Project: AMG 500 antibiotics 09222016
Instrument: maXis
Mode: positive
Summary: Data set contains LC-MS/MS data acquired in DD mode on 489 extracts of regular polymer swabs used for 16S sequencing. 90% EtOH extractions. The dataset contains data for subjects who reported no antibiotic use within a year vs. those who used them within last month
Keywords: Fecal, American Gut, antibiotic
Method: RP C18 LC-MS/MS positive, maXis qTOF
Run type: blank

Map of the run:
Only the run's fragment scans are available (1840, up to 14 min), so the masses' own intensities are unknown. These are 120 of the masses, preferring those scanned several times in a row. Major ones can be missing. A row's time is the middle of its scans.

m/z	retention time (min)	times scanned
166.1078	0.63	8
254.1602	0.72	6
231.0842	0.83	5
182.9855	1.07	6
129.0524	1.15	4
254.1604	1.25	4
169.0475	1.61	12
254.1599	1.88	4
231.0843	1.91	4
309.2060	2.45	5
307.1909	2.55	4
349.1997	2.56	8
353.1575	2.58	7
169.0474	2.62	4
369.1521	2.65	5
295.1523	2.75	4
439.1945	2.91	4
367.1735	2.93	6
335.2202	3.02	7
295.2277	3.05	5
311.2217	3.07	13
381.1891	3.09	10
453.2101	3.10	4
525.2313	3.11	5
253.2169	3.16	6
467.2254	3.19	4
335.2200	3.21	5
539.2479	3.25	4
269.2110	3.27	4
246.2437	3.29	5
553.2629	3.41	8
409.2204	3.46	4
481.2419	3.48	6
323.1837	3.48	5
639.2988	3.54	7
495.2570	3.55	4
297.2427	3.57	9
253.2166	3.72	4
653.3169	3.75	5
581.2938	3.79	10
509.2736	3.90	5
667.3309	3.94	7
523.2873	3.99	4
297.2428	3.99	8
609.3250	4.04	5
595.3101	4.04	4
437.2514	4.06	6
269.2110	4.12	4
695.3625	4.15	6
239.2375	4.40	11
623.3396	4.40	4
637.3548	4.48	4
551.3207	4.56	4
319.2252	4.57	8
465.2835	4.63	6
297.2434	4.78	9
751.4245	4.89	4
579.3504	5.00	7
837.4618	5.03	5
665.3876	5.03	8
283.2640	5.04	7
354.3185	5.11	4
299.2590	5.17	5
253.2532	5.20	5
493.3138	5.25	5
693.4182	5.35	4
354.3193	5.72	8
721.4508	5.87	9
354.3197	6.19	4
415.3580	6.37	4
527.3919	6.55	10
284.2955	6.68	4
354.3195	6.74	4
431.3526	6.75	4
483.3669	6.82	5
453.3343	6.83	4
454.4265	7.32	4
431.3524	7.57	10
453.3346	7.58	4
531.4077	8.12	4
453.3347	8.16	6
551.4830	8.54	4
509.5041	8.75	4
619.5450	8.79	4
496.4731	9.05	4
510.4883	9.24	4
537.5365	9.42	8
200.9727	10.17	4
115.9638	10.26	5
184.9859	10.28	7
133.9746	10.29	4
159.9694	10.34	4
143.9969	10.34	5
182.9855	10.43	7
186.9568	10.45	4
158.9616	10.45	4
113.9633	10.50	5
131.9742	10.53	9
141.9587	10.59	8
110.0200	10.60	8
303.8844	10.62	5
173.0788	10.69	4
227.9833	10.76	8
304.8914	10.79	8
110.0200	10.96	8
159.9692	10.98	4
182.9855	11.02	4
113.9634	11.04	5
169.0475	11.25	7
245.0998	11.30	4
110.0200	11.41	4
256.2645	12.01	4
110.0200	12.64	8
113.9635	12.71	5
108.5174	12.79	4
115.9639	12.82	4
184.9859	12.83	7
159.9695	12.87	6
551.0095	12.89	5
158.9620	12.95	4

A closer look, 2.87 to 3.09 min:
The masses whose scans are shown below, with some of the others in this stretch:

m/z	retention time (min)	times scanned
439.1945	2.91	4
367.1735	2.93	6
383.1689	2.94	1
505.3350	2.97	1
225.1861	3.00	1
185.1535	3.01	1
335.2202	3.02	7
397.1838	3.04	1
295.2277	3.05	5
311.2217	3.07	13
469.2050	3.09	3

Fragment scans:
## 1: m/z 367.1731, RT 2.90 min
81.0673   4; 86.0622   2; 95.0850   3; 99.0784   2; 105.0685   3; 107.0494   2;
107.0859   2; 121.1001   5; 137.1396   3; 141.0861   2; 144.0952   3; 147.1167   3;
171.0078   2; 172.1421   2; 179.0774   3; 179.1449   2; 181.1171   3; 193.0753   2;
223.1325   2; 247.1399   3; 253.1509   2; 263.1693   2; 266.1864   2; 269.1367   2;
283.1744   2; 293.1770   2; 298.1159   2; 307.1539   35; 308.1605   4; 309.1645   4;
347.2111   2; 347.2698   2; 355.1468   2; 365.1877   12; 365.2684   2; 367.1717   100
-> Ion formula probably C17H28NaO7+. (p = 0.57).
Fragment ions: 367.1717: precursor | 307.1539: C17H23O5+ | 223.1325: C13H19O3+ | 147.1167: C11H15+ | 121.1001: C9H13+ | 107.0859: C8H11+ | 107.0494: C7H7O+ | 95.0850: C7H11+

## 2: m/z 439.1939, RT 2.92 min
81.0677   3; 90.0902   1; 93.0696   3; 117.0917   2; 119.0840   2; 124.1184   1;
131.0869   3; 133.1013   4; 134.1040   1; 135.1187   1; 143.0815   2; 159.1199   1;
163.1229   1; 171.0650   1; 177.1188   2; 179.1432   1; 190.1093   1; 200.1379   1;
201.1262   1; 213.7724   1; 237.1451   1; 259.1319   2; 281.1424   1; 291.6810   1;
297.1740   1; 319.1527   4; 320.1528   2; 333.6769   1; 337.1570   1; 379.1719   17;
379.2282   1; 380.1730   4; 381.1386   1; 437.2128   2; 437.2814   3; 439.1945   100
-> Ion formula probably C20H32NaO9+. (p = 0.87).
Fragment ions: 439.1945: precursor | 379.1719: C18H28NaO7+ (C2H4O2 lost) | 259.1319: C14H20NaO3+ | 237.1451: C12H22NaO3+ | 201.1262: C14H17O+ | 179.1432: C12H19O+ | 171.0650: C8H11O4+ | 133.1013: C10H13+ | 117.0917: C6H13O2+ | 93.0696: C7H9+

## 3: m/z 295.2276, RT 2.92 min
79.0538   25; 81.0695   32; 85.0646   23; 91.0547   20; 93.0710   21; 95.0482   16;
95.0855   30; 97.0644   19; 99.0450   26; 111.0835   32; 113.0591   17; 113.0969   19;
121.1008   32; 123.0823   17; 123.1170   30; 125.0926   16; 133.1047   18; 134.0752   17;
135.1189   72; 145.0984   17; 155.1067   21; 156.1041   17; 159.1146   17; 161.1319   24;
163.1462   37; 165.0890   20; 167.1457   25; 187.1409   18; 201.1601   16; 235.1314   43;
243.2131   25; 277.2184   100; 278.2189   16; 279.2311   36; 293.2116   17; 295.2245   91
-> Ion formula C18H31O3+; adduct and structure open.

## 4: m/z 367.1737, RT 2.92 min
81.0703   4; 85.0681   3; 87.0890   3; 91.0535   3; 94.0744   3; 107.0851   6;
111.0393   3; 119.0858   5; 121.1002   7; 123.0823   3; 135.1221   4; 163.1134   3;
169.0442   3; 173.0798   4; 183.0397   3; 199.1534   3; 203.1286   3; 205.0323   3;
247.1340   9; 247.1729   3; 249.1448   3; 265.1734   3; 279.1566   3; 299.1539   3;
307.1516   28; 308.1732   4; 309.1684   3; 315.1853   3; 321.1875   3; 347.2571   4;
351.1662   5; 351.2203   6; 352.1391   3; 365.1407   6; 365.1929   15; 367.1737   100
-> Ion formula probably C17H28NaO7+. This scan alone may not settle the call. (p = 0.78).
Fragment ions: 367.1737: precursor | 307.1516: C15H24NaO5+ (C2H4O2 lost) | 279.1566: C14H24NaO4+ (C3H4O3 lost) | 249.1448: C13H22NaO3+ | 247.1340: C15H19O3+ | 205.0323: C5H10NaO7+ | 203.1286: C10H19O4+ | 173.0798: C8H13O4+ | 121.1002: C9H13+ | 119.0858: C9H11+ | 107.0851: C8H11+ | 91.0535: C7H7+ | 81.0703: C6H9+

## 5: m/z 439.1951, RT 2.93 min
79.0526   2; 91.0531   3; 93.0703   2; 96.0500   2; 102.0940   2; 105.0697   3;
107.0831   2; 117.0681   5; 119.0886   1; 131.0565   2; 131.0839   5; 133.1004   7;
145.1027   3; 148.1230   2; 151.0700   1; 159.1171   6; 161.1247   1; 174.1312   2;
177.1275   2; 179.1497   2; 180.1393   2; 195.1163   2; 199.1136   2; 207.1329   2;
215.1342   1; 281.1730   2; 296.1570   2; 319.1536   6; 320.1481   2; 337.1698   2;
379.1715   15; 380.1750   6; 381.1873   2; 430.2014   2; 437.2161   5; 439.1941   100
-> Ion formula probably C20H32NaO9+. This scan alone may not settle the call. (p = 0.85).
Fragment ions: 439.1941: precursor | 381.1873: C18H30NaO7+ (C2H2O2 lost) | 379.1715: C18H28NaO7+ (C2H4O2 lost) | 319.1536: C18H23O5+ | 195.1163: C15H15+ | 177.1275: C12H17O+ | 159.1171: C12H15+ | 133.1004: C10H13+ | 105.0697: C8H9+ | 93.0703: C7H9+ | 91.0531: C7H7+

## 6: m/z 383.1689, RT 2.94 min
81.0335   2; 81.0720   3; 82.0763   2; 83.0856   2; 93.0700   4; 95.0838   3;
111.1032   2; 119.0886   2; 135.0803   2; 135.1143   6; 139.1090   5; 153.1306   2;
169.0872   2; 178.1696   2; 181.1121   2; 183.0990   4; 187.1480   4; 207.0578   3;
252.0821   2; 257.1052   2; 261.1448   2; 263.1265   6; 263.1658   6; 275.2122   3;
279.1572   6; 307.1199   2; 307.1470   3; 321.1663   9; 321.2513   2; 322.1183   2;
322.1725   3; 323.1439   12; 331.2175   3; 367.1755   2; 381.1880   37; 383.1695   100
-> Ion formula probably C17H28NaO8+. This scan alone may not settle the call.

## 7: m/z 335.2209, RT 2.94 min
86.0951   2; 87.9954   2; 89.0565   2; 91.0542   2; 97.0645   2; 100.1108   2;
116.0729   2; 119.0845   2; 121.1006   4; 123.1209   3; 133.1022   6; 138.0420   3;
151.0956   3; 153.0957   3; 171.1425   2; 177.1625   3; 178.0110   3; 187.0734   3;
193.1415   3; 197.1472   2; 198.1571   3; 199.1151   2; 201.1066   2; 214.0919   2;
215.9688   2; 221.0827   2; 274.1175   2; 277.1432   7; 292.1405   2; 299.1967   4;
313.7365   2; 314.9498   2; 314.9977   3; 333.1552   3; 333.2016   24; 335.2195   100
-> Ion formula probably C20H31O4+. This scan alone may not settle the call.

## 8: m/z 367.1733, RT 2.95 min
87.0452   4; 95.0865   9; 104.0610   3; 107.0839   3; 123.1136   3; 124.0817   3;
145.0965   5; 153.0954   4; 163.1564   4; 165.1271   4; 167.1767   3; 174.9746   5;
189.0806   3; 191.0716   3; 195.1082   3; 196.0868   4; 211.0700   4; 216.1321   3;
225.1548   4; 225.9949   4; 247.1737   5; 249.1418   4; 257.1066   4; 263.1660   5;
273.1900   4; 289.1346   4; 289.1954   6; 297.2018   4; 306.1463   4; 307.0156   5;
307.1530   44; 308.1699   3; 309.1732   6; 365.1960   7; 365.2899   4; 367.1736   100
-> Ion formula probably C17H28NaO7+. (p = 0.79).
Fragment ions: 367.1736: precursor | 165.1271: C11H17O+ | 95.0865: C7H11+

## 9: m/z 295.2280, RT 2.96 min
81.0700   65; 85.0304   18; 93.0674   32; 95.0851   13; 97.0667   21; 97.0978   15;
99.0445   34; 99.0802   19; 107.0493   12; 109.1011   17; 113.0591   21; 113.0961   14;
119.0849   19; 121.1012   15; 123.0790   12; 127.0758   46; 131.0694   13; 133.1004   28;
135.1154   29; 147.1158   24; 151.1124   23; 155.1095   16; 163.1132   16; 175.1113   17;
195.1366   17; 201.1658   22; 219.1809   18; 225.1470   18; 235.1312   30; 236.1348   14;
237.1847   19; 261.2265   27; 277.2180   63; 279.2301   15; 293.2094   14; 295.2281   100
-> Ion formula C18H31O3+; adduct and structure open.

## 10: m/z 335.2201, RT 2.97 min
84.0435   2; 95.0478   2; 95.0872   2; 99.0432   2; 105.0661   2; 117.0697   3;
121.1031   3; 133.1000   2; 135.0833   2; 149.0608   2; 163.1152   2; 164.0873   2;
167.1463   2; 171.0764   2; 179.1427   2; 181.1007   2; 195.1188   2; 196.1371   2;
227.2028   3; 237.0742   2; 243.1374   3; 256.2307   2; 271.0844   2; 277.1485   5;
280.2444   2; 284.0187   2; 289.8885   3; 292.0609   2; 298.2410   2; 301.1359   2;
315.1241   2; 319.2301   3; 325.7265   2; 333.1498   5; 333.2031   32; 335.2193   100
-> Ion formula probably C20H31O4+. This scan alone may not settle the call.

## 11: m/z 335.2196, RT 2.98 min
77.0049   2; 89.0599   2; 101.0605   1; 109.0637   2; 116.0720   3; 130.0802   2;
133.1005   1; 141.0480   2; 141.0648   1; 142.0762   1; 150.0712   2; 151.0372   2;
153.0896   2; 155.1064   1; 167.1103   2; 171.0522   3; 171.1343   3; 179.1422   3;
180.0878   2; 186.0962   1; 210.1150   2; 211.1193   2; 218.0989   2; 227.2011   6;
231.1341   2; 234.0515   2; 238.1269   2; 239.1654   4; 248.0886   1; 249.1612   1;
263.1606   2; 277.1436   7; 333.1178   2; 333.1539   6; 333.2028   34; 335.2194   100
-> Ion formula probably C20H31O4+. This scan alone may not settle the call.

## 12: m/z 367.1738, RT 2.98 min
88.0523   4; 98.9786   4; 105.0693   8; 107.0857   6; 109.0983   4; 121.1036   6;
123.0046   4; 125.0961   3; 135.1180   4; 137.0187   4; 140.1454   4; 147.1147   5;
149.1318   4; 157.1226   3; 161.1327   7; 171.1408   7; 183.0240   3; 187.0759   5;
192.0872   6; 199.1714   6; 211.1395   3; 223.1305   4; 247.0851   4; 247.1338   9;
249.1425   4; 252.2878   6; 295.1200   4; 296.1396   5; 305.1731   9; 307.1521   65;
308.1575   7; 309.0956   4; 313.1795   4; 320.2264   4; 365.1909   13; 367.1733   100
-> Ion formula probably C17H28NaO7+. This scan alone may not settle the call. (p = 0.76).
Fragment ions: 367.1733: precursor | 309.0956: C13H18NaO7+ (C4H10 lost) | 307.1521: C15H24NaO5+ (C2H4O2 lost) | 305.1731: C16H26NaO4+ (CH2O3 lost) | 247.1338: C15H19O3+ | 223.1305: C11H20NaO3+ | 187.0759: C12H11O2+ | 161.1327: C12H17+ | 157.1226: C9H17O2+ | 149.1318: C11H17+ | 125.0961: C8H13O+ | 123.0046: C4H4NaO3+ | 107.0857: C8H11+ | 105.0693: C8H9+

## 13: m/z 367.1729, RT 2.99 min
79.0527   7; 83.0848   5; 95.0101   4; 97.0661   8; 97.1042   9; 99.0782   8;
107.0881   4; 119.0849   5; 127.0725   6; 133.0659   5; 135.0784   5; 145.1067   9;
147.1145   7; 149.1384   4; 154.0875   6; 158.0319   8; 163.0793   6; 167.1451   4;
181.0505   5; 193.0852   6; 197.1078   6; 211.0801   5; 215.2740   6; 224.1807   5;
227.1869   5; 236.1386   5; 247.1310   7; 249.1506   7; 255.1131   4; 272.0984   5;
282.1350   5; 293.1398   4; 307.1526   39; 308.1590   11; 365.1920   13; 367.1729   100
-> Ion formula probably C17H28NaO7+.

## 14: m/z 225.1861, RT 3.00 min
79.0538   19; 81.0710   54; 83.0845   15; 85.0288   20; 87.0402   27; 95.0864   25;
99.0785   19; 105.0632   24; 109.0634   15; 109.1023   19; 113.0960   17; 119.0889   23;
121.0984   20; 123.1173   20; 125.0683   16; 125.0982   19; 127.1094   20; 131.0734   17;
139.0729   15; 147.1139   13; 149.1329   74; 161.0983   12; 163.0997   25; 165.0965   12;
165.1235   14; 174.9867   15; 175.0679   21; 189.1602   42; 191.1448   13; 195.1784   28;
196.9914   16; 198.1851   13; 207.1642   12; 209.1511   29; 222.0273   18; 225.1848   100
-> Ion formula probably C14H25O2+.

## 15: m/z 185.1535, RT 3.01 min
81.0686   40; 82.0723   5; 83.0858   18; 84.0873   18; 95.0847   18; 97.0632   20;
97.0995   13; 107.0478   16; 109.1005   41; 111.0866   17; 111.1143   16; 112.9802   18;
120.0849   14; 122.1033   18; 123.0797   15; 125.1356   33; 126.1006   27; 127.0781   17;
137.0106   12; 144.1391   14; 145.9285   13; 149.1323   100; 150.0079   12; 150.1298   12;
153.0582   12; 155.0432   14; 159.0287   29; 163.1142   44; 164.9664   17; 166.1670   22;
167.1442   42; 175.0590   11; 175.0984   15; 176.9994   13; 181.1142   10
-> Likely formula C11H20O2 ([M+H]+, ion C11H21O2+). Much of the strong signal is not assigned to this ion.

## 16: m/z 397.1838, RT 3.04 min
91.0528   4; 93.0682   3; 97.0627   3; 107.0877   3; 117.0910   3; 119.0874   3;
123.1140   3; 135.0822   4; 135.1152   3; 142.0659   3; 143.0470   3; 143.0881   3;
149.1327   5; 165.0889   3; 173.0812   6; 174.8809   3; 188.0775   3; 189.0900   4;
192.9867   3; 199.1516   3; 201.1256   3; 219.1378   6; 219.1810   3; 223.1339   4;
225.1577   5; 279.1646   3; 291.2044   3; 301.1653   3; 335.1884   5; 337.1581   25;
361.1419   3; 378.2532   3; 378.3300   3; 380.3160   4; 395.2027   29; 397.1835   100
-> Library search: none. No confident formula. Fragments with one fitting formula: 149.1327 C11H17+, 142.0659 C10H8N+.

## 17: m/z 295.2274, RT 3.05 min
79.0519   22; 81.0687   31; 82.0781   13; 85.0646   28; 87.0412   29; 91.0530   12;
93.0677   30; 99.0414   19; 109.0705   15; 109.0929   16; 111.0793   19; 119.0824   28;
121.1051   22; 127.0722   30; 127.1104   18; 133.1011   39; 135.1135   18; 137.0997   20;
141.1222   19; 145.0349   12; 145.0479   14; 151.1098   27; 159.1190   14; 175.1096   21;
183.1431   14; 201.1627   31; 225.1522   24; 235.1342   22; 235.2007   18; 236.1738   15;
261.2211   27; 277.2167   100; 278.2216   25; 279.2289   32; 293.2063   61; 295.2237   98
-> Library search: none. No confident formula. Precursor loses H2O to 277.2167. Fragments with one fitting formula: 133.1011 C10H13+.

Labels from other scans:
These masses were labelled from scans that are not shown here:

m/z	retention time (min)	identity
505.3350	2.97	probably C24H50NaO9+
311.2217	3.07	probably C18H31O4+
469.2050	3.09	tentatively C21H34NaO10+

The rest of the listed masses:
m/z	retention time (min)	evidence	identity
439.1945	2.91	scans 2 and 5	tentatively C20H32NaO9+
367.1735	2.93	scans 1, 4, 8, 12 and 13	tentatively C17H28NaO7+
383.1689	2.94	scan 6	tentatively C17H28NaO8+
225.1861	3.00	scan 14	tentatively C14H25O2+
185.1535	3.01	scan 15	probably C11H20O2 [M+H]+ (the spectrum may be mixed)
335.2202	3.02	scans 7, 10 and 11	tentatively C20H31O4+
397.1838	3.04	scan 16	no label
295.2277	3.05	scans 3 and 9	probably C18H31O3+